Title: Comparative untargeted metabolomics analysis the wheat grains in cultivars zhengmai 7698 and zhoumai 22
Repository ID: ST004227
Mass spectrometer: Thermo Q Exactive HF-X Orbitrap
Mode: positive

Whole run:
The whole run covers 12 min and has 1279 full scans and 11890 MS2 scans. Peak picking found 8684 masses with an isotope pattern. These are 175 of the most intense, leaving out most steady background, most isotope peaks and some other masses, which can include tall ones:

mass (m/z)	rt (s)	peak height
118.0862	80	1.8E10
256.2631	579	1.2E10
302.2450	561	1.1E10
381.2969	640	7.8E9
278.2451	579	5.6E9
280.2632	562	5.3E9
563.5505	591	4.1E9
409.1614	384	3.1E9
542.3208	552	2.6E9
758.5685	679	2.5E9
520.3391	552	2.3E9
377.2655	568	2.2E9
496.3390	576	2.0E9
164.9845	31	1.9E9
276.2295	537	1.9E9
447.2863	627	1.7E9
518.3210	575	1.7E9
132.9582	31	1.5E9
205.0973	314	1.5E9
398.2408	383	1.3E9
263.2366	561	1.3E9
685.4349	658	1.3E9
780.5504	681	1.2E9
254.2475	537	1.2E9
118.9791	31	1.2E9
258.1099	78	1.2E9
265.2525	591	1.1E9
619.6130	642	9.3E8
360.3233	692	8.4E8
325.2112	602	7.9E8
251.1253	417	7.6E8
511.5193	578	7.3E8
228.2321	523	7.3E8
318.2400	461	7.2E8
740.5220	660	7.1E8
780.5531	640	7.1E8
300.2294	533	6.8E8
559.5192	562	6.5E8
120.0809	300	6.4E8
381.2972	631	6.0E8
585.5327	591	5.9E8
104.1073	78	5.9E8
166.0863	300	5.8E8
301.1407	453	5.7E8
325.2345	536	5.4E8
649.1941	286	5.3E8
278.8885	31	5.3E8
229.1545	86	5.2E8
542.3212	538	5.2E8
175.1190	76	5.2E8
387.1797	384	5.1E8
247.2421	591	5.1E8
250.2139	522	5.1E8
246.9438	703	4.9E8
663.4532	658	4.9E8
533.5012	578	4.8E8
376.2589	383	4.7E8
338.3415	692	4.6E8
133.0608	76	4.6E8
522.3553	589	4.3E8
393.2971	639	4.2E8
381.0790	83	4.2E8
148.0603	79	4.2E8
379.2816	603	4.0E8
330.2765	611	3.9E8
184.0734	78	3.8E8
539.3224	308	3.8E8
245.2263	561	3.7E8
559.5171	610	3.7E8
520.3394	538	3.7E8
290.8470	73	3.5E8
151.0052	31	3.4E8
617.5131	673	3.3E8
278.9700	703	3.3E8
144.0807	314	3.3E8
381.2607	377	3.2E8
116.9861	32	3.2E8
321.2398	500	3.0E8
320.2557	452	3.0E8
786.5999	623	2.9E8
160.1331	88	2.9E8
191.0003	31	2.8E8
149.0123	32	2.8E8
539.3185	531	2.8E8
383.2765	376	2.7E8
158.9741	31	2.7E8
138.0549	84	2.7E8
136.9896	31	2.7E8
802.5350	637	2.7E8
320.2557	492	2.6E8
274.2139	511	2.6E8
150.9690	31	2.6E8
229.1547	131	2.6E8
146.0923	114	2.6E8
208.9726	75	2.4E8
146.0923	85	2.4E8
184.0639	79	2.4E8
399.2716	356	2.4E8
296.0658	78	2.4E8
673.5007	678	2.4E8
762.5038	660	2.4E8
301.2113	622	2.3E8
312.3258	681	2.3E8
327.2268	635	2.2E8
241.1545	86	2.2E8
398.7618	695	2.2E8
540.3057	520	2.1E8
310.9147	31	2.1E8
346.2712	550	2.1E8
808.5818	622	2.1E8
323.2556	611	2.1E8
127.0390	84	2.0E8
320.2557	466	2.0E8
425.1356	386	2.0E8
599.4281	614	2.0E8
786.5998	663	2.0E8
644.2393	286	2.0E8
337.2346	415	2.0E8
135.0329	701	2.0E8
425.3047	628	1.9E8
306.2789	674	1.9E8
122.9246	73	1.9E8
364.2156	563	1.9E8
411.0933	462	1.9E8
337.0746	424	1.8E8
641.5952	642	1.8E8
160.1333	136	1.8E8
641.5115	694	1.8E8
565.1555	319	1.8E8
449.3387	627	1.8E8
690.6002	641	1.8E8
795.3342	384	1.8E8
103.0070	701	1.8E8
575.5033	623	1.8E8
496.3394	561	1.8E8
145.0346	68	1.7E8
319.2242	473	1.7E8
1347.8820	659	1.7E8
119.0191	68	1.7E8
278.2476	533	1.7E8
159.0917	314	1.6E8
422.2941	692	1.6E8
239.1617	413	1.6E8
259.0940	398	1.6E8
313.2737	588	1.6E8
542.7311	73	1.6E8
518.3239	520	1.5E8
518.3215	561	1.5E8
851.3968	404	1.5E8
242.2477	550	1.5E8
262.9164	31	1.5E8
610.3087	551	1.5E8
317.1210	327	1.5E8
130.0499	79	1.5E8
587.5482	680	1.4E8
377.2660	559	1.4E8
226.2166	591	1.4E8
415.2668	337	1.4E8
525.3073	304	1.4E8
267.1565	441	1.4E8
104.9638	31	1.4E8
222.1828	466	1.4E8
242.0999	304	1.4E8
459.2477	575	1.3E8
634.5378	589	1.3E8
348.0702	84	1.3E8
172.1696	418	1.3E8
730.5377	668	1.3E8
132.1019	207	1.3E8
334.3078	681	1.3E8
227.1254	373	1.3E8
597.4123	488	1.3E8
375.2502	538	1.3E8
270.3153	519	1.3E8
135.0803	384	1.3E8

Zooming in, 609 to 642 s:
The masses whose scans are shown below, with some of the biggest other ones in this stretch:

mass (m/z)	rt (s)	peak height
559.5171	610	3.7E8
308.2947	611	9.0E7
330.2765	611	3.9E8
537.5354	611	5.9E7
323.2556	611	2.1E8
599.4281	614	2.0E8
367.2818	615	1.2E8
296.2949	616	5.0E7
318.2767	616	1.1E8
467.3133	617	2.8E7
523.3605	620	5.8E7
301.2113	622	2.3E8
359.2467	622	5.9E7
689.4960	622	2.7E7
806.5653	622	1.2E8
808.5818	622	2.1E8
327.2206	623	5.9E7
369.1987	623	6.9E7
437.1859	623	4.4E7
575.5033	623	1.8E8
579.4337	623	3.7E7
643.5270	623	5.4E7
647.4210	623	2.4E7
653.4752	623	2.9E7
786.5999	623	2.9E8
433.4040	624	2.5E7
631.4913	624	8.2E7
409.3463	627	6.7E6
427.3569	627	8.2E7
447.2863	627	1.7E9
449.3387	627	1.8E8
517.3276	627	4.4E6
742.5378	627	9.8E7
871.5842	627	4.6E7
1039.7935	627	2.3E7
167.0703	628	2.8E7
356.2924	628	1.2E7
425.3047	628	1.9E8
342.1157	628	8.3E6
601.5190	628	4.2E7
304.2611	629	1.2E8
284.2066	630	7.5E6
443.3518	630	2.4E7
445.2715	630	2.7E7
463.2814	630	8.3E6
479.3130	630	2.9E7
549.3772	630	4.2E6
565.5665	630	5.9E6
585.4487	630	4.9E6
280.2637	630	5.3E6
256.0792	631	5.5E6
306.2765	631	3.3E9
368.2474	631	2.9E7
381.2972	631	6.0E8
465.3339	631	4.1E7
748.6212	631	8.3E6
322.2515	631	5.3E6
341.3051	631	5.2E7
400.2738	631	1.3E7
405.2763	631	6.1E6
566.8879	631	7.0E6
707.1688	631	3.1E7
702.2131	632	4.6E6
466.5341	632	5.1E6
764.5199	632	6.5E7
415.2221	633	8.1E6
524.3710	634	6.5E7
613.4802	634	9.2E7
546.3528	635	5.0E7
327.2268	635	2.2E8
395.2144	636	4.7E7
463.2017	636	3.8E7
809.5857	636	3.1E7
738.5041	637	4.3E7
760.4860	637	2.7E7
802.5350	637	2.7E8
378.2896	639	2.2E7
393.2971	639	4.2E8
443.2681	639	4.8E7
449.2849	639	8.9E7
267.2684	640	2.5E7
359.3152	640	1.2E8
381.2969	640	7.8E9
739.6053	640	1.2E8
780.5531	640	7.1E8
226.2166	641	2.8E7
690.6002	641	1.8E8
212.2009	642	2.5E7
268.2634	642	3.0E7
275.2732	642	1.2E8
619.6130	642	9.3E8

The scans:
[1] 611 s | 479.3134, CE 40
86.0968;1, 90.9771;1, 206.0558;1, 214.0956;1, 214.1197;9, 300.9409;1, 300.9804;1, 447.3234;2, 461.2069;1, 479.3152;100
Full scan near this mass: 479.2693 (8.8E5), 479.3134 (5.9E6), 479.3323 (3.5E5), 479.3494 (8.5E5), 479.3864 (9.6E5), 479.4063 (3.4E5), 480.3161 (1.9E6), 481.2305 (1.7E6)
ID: Low-mass fragments fit 86.0968 C5H12N+.

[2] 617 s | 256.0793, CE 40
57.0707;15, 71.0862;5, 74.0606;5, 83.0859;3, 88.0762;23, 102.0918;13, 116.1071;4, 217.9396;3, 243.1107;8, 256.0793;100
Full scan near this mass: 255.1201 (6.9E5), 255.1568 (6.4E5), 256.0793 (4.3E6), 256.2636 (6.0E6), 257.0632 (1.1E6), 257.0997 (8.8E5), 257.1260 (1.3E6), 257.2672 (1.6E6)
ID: Low-mass fragments fit 102.0918 C5H12NO+, 88.0762 C4H10NO+, 74.0606 C3H8NO+, 71.0862 C5H11+, 57.0707 C4H9+. Ranked ion formulas (unconfirmed): C15H14NOS+ 0.46; C9H15NNaO6+ 0.37. The spectrum may be mixed.

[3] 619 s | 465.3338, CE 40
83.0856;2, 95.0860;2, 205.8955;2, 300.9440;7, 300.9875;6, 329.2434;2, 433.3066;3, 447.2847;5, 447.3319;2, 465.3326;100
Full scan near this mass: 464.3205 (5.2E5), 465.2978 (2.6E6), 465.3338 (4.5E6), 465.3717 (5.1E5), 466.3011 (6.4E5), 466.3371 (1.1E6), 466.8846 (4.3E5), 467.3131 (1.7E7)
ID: Best ion formula, uncertain: C29H46NaO3+. This ion alone may not settle the call.

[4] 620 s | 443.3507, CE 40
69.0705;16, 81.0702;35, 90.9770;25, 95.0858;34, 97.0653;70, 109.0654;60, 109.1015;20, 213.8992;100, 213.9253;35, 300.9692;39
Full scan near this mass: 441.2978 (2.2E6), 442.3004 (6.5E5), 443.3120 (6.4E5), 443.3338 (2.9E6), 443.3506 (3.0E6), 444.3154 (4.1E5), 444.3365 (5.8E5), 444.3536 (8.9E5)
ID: Best ion formula, uncertain: C29H47O3+. Confidence 0.86. Likely class: Steroids and steroid derivatives. The spectrum may be mixed.
Peak assignments:
m/z 109.1015 C8H13+
m/z 109.0654 C7H9O+
m/z 97.0653 C6H9O+
m/z 95.0858 C7H11+
m/z 81.0702 C6H9+
m/z 69.0705 C5H9+
Chance of each structure for C29H46O3 [M+H]+:
0.25 Testosterone decanoate, CCCCCCCCCC(=O)OC1CCC2C3CCC4=CC(=O)CCC4(C)C3CCC12C
0.11 CCC(CCC(C)C1CCC2C3CCC4=CC(=O)CCC4(C)C3CCC12C)C(C)C(=O)O
0.07 CC(C)CCCCCCC(=O)OC1CCC2C3CCC4=CC(=O)CCC4(C)C3CCC12C
0.07 CCCCCCCC(C)C(=O)OC1CCC2C3CCC4=CC(=O)CCC4(C)C3CCC12C
0.06 CCCCCCC(C)CC(=O)OC1CCC2C3CCC4=CC(=O)CCC4(C)C3CCC12C
0.44 none of these

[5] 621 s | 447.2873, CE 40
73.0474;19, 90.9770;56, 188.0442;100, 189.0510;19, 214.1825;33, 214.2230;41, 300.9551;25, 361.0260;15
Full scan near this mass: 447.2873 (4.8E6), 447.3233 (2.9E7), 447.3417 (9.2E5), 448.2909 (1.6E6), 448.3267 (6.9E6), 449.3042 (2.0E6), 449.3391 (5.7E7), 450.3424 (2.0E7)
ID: The ion is C28H40NaO3+. This ion alone may not settle the call. The spectrum may be mixed.

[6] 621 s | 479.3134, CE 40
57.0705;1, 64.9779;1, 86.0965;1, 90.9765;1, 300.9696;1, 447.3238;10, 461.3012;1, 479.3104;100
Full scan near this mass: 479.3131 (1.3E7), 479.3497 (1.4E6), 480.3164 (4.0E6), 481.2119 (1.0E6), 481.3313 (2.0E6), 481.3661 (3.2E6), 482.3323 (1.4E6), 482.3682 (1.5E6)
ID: Low-mass fragments fit 86.0965 C5H12N+, 57.0705 C4H9+. Ranked ion formulas (unconfirmed): C26H43N2O6+ 0.20.

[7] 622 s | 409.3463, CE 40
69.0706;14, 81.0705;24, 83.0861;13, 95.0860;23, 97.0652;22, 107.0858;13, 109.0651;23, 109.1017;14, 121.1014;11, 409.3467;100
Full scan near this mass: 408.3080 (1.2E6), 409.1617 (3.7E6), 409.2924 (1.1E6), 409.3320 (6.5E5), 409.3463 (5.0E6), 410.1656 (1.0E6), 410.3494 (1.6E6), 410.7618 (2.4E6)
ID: Best ion formula, uncertain: C29H45O+. Confidence 0.83. The spectrum may be mixed.
Peak assignments:
m/z 409.3467 C29H45O+ precursor
m/z 121.1014 C9H13+
m/z 109.1017 C8H13+
m/z 109.0651 C7H9O+
m/z 107.0858 C8H11+
m/z 97.0652 C6H9O+
m/z 95.0860 C7H11+
m/z 83.0861 C6H11+
m/z 81.0705 C6H9+
m/z 69.0706 C5H9+

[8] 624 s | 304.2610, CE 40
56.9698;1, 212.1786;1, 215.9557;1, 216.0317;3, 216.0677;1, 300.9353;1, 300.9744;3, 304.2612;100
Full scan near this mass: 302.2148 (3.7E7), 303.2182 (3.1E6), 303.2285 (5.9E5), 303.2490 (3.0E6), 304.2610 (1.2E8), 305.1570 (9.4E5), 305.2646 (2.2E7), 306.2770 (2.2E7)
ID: Best ion formula, uncertain: C18H35NNaO+. May be an in-source fragment.

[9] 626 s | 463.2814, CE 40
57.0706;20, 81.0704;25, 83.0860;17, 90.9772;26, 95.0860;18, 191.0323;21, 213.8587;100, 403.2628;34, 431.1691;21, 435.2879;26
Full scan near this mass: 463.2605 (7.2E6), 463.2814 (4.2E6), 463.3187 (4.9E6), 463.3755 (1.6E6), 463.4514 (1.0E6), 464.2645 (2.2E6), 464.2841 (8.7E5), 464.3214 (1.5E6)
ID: Best ion formula, uncertain: C28H40NaO4+. This ion alone may not settle the call. Confidence 0.81. The spectrum may be mixed.
Peak assignments:
m/z 435.2879 C27H40NaO3+
m/z 403.2628 C26H36NaO2+
m/z 191.0323 C8H8NaO4+
m/z 95.0860 C7H11+
m/z 83.0860 C6H11+
m/z 81.0704 C6H9+
m/z 57.0706 C4H9+

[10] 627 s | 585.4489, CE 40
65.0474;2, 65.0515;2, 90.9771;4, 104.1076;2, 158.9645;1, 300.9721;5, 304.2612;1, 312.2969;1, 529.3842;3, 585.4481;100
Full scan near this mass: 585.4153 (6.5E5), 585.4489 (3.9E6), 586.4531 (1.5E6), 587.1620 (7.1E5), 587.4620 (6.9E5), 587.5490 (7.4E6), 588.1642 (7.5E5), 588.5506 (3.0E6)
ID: Low-mass fragments fit 104.1076 C5H14NO+.

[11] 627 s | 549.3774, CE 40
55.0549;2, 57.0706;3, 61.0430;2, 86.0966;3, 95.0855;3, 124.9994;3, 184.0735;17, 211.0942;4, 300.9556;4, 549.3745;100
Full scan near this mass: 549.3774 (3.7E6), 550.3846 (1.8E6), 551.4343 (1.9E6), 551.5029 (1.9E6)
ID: Low-mass fragments fit 95.0855 C7H11+, 86.0966 C5H12N+, 57.0706 C4H9+, 55.0549 C4H7+.

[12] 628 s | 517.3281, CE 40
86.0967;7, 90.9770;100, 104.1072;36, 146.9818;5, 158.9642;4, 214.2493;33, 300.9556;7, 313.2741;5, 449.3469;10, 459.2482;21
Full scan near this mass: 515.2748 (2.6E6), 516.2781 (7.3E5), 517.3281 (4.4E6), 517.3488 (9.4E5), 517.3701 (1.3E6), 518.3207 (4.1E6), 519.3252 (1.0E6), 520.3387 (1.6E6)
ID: Low-mass fragments fit 104.1072 C5H14NO+, 86.0967 C5H12N+.

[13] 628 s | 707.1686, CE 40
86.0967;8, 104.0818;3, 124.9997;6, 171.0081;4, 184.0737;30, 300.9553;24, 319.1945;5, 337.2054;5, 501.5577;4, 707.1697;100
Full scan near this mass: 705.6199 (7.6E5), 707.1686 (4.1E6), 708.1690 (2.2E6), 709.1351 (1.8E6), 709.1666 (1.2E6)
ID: Low-mass fragments fit 104.0818 C3H10N3O+, 86.0967 C5H12N+.

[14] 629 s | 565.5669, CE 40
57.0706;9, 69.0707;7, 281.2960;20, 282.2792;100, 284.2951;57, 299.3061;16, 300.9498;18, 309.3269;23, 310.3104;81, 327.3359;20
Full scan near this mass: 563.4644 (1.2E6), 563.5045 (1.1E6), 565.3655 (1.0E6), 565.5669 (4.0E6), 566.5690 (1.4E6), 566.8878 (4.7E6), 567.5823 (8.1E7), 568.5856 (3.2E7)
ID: Tentatively N-[2-(hexadecanoylamino)ethyl]octadecanamide, CCCCCCCCCCCCCCCCCC(=O)NCCNC(=O)CCCCCCCCCCCCCCC or a related isomer (C36H72N2O2, [M+H]+). Confidence 0.52.
Peak assignments:
m/z 310.3104 C20H40NO+
m/z 309.3269 C20H41N2+
m/z 299.3061 C18H39N2O+
m/z 284.2951 C18H38NO+
m/z 282.2792 C18H36NO+
m/z 281.2960 C18H37N2+
m/z 69.0707 C5H9+
m/z 57.0706 C4H9+
Chance of each structure for C36H72N2O2 [M+H]+:
0.41 N-[2-(hexadecanoylamino)ethyl]octadecanamide, CCCCCCCCCCCCCCCCCC(=O)NCCNC(=O)CCCCCCCCCCCCCCC
0.59 none of these

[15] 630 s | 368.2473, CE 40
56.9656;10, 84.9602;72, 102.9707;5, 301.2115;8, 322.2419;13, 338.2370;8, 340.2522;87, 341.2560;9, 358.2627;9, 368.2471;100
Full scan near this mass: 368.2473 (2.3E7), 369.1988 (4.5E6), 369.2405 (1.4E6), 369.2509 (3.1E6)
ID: Precursor loses CO to 340.2522, CH2O2 to 322.2419.

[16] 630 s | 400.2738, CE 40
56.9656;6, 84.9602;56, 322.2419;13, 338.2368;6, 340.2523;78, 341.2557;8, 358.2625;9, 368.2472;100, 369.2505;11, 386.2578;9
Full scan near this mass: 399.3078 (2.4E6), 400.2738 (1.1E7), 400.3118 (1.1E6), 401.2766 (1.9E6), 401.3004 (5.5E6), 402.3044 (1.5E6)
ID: Precursor loses CH4O to 368.2472, C2H4O2 to 340.2523.

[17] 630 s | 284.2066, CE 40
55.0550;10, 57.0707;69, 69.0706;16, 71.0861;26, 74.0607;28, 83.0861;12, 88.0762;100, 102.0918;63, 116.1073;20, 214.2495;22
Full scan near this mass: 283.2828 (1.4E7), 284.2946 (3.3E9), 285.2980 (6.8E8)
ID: Best ion formula, uncertain: C12H30NO6+. This spectrum alone may not be enough to confirm it. Confidence 0.59. The spectrum may be mixed.
Peak assignments:
m/z 83.0861 C6H11+
m/z 71.0861 C5H11+
m/z 69.0706 C5H9+
m/z 57.0707 C4H9+
m/z 55.0550 C4H7+

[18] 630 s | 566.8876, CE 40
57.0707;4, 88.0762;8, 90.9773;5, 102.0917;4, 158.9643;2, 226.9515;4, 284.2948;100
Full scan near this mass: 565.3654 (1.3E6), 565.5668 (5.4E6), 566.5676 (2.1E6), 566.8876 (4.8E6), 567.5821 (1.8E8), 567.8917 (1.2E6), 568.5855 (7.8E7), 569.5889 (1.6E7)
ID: Reads as salt cluster ion. A better scan would help confirm this. Confidence 0.78. The spectrum may be mixed.

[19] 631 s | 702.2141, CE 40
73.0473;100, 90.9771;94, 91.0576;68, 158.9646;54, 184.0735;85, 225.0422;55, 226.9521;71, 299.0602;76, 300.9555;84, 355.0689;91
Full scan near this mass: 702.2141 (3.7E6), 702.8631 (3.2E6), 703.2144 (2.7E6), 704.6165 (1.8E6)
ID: Reads as siloxane background ion. Confidence 0.95.

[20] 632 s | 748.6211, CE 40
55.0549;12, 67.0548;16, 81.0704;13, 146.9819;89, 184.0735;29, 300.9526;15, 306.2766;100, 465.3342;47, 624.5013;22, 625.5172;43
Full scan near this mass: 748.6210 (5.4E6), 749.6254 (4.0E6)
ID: Low-mass fragments fit 81.0704 C6H9+, 67.0548 C5H7+, 55.0549 C4H7+.

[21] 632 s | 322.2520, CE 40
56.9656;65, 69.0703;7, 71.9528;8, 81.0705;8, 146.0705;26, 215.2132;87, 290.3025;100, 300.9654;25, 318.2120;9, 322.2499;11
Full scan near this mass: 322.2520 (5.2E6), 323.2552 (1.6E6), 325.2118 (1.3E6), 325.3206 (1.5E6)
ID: Low-mass fragments fit 81.0705 C6H9+, 69.0703 C5H9+.

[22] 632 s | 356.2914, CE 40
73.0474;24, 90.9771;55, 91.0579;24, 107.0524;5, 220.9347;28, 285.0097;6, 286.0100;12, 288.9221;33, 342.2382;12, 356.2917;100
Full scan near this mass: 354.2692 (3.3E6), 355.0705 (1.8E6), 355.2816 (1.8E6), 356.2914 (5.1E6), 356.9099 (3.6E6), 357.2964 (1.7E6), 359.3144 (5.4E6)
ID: Best ion formula, uncertain: C22H39NNaO+. This ion alone may not settle the call. Much of the strong signal is not assigned to this ion.

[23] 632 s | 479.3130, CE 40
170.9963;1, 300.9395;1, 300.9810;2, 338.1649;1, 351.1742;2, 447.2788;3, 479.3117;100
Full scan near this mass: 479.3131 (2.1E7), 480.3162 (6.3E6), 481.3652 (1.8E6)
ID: Best ion formula, uncertain: C24H48O7P+. This ion alone may not settle the call.

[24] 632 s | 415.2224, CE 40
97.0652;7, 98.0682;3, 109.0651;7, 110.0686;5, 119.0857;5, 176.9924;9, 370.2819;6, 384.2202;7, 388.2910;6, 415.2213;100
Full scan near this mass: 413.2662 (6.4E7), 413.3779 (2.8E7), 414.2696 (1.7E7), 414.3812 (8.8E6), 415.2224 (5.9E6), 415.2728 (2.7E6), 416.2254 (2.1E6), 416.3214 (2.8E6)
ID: Best ion formula, uncertain: C19H37NaO6P+. A better scan would help confirm this.

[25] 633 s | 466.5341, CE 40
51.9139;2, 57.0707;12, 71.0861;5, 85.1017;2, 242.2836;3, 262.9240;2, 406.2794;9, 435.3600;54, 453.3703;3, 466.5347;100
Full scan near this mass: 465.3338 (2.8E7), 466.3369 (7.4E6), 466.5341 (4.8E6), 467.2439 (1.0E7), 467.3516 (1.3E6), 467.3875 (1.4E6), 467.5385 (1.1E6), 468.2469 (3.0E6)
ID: Low-mass fragments fit 71.0861 C5H11+, 57.0707 C4H9+. The spectrum may be mixed.

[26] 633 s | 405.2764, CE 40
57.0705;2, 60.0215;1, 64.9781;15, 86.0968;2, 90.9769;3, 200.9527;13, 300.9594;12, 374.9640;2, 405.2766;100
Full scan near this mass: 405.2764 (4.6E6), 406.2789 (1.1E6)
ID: Low-mass fragments fit 86.0968 C5H12N+, 57.0705 C4H9+.

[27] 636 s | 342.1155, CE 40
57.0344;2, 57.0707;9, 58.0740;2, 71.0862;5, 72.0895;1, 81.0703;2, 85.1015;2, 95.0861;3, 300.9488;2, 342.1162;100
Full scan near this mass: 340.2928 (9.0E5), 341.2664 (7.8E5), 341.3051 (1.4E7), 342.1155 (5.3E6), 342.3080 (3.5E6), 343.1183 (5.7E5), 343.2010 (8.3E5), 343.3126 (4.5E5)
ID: Low-mass fragments fit 95.0861 C7H11+, 85.1015 C6H13+, 81.0703 C6H9+, 71.0862 C5H11+, 57.0707 C4H9+, 57.0344 C3H5O+. Ranked ion formulas (unconfirmed): C13H21NNaO8+ 0.26; C19H20NO3S+ 0.21.

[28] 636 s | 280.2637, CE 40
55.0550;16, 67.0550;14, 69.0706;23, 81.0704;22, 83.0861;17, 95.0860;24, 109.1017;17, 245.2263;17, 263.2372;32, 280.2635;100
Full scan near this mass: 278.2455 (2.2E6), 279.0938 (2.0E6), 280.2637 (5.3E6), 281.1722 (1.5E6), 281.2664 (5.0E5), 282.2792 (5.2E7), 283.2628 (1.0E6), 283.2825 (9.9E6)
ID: The ion is C18H34NO+. Confidence 1.00. Likely class: Fatty Acyls.
Peak assignments:
m/z 280.2635 C18H34NO+ precursor
m/z 263.2372 C18H31O+
m/z 245.2263 C18H29+
m/z 109.1017 C8H13+
m/z 95.0860 C7H11+
m/z 83.0861 C6H11+
m/z 81.0704 C6H9+
m/z 69.0706 C5H9+
m/z 67.0550 C5H7+
m/z 55.0550 C4H7+

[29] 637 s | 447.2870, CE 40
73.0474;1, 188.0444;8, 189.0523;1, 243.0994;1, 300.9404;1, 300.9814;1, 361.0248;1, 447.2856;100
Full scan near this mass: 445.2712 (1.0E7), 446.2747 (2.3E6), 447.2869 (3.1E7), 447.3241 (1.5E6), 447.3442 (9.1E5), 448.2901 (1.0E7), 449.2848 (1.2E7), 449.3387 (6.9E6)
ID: Best ion formula, uncertain: C28H40NaO3+. Confidence 0.51.
Peak assignments:
m/z 447.2856 C28H40NaO3+ precursor
m/z 243.0994 C13H16NaO3+
m/z 189.0523 C9H10NaO3+
m/z 188.0444 C9H9NaO3+•

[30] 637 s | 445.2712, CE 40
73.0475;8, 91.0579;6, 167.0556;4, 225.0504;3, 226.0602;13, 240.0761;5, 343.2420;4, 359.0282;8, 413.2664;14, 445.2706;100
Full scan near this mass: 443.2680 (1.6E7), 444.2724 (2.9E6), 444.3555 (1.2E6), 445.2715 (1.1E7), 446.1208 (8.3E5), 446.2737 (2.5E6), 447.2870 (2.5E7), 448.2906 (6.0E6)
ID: Ion C28H38NaO3+, likely [M+Na]+ of C28H38O3; structure open.

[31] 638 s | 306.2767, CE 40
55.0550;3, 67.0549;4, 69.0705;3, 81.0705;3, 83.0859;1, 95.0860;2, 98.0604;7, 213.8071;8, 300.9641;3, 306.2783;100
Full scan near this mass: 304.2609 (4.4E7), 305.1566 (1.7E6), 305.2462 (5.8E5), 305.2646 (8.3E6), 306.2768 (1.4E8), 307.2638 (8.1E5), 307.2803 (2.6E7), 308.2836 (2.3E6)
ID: Low-mass fragments fit 98.0604 C5H8NO+, 95.0860 C7H11+, 83.0859 C6H11+, 81.0705 C6H9+, 69.0705 C5H9+, 67.0549 C5H7+, 55.0550 C4H7+.

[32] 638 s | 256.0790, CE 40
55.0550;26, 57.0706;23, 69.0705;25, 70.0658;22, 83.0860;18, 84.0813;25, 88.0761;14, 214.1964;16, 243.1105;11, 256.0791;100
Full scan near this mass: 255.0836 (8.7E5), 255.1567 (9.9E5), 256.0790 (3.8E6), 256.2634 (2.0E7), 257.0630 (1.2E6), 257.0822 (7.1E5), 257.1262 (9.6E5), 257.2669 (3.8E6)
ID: Ranked ion formulas (unconfirmed): C15H14NOS+ 0.75; C9H15NNaO6+ 0.24. The first would be C15H13NOS as [M+H]+. Assuming C15H14NOS+: assigned product ions: 70.0658 C4H8N+, 69.0705 C5H9+, 55.0550 C4H7+. The spectrum may be mixed.

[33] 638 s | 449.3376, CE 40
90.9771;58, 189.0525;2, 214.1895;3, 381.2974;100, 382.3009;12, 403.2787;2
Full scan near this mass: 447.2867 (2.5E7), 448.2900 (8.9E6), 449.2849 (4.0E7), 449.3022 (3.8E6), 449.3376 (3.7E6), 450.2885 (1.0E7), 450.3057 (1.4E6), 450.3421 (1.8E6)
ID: Best ion formula, uncertain: C29H46NaO2+. This ion alone may not settle the call. Much of the strong signal is not assigned to this ion. The spectrum may be mixed.

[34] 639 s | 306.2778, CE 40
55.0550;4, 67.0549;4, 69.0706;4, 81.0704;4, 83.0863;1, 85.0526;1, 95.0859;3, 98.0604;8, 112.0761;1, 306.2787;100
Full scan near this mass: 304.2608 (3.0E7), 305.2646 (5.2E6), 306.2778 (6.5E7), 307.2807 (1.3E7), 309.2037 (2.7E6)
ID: Ion C20H36NO+, likely [M+H]+ of C20H35NO; structure open. Confidence 0.73.
Peak assignments:
m/z 306.2787 C20H36NO+ precursor
m/z 112.0761 C6H10NO+
m/z 98.0604 C5H8NO+
m/z 95.0859 C7H11+
m/z 83.0863 C6H11+
m/z 81.0704 C6H9+
m/z 69.0706 C5H9+
m/z 67.0549 C5H7+
m/z 55.0550 C4H7+

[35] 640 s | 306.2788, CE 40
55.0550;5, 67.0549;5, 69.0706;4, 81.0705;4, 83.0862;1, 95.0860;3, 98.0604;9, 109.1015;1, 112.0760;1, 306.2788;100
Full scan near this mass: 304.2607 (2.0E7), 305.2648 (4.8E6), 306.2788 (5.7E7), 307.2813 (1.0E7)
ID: Ion C20H36NO+, likely [M+H]+ of C20H35NO; structure open. Confidence 0.73.
Peak assignments:
m/z 306.2788 C20H36NO+ precursor
m/z 112.0760 C6H10NO+
m/z 109.1015 C8H13+
m/z 98.0604 C5H8NO+
m/z 95.0860 C7H11+
m/z 83.0862 C6H11+
m/z 81.0705 C6H9+
m/z 69.0706 C5H9+
m/z 67.0549 C5H7+
m/z 55.0550 C4H7+

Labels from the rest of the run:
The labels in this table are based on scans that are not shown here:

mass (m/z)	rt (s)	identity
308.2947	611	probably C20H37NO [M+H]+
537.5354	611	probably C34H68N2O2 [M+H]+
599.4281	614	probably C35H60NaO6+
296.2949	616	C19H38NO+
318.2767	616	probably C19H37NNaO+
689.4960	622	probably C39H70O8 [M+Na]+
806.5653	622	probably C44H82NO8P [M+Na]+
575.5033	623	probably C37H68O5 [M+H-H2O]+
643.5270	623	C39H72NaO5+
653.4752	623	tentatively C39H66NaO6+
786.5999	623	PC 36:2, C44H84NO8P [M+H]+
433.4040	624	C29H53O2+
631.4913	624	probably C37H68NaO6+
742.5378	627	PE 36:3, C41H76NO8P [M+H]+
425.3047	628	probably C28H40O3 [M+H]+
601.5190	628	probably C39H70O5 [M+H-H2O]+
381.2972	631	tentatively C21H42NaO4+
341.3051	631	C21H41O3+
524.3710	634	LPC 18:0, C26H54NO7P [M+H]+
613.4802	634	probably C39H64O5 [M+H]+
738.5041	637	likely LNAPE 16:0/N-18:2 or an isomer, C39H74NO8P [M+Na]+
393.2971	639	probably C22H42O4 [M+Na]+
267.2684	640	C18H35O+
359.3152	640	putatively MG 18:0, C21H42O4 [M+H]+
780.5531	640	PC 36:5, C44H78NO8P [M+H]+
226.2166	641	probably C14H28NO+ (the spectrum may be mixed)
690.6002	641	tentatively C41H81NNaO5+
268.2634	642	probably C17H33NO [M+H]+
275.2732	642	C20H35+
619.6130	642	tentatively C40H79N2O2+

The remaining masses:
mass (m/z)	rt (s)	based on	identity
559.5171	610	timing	probably [M+Na]+ of the molecule that gives 537.5354 (C34H68N2O2)
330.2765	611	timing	probably [M+Na]+ of the molecule that gives 308.2947 (C20H37NO)
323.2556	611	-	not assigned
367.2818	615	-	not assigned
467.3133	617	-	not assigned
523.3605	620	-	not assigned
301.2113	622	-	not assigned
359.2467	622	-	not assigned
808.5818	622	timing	probably [M+Na]+ of the molecule that gives 786.5999 (PC 36:2)
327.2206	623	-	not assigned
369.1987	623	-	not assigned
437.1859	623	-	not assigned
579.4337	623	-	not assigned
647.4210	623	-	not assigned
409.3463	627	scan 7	tentatively C29H45O+ (the spectrum may be mixed)
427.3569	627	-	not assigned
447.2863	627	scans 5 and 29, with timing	probably [M+Na]+ of the molecule that gives 425.3047 (C28H40O3)
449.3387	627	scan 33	tentatively C29H46NaO2+ (the spectrum may be mixed)
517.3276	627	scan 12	not assigned
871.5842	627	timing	probably [2M+Na]+ of the molecule that gives 425.3047 (C28H40O3)
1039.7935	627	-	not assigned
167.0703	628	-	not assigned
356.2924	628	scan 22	tentatively C22H39NNaO+ (the spectrum may be mixed)
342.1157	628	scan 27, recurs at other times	not assigned (perhaps background, or a peak's tail)
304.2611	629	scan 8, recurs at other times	tentatively C18H35NNaO+ (perhaps background, or a peak's tail)
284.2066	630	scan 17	tentatively C12H30NO6+ (the spectrum may be mixed)
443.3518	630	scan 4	tentatively C29H47O3+ (the spectrum may be mixed)
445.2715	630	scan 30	probably C28H38O3 [M+Na]+
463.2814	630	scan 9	tentatively C28H40NaO4+ (the spectrum may be mixed)
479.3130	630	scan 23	tentatively C24H48O7P+
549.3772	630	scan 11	not assigned
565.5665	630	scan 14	tentatively N-[2-(hexadecanoylamino)ethyl]octadecanamide or an isomer, C36H72N2O2 [M+H]+, usually a lab contaminant
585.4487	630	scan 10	not assigned
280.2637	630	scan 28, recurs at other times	C18H34NO+ (perhaps background, or a peak's tail)
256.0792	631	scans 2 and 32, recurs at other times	not assigned (perhaps background, or a peak's tail)
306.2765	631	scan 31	not assigned
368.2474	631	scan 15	not assigned
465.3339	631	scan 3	tentatively C29H46NaO3+
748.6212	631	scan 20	not assigned
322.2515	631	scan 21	not assigned
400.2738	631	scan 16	not assigned
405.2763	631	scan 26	not assigned
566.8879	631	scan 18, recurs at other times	probably a salt cluster ion (perhaps background, or a peak's tail)
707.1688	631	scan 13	not assigned
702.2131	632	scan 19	probably a siloxane background ion
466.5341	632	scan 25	not assigned
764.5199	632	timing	probably [M+Na]+ of the molecule that gives 742.5378 (PE 36:3)
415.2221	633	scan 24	tentatively C19H37NaO6P+
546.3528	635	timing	probably [M+Na]+ of the molecule that gives 524.3710 (LPC 18:0)
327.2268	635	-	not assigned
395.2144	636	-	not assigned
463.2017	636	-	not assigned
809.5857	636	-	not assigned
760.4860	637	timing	probably [M+2Na-H]+ of the molecule that gives 738.5041 (likely LNAPE 16:0/N-18:2 or an isomer)
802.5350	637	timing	probably [M+Na]+ of the molecule that gives 780.5531 (PC 36:5)
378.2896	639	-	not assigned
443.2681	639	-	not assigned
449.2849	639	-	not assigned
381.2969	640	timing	probably [M+Na]+ of the molecule that gives 359.3152 (putatively MG 18:0)
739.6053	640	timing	probably [2M+Na]+ of the molecule that gives 359.3152 (putatively MG 18:0)
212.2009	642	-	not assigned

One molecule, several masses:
- At 611 s, 2 masses probably come from one molecule, C20H37NO: 308.2947 [M+H]+ and 330.2765 [M+Na]+.
- At 611 s, 2 masses probably come from one molecule, C34H68N2O2: 537.5354 [M+H]+ and 559.5171 [M+Na]+.
- At 623 s, 2 masses probably come from one molecule, PC 36:2 (C44H84NO8P): 786.5999 [M+H]+ and 808.5818 [M+Na]+.
- At 627 s, 2 masses probably come from one molecule, PE 36:3 (C41H76NO8P): 742.5378 [M+H]+ and 764.5199 [M+Na]+.
- At 628 s, 3 masses probably come from one molecule, C28H40O3: 425.3047 [M+H]+, 447.2863 [M+Na]+ and 871.5842 [2M+Na]+.
- At 634 s, 2 masses probably come from one molecule, LPC 18:0 (C26H54NO7P): 524.3710 [M+H]+ and 546.3528 [M+Na]+.
- At 637 s, 2 masses probably come from one molecule, likely LNAPE 16:0/N-18:2 or an isomer (C39H74NO8P): 738.5041 [M+Na]+ and 760.4860 [M+2Na-H]+.
- At 640 s, 3 masses probably come from one molecule, putatively MG 18:0 (C21H42O4): 359.3152 [M+H]+, 381.2969 [M+Na]+ and 739.6053 [2M+Na]+.
- At 640 s, 2 masses probably come from one molecule, PC 36:5 (C44H78NO8P): 780.5531 [M+H]+ and 802.5350 [M+Na]+.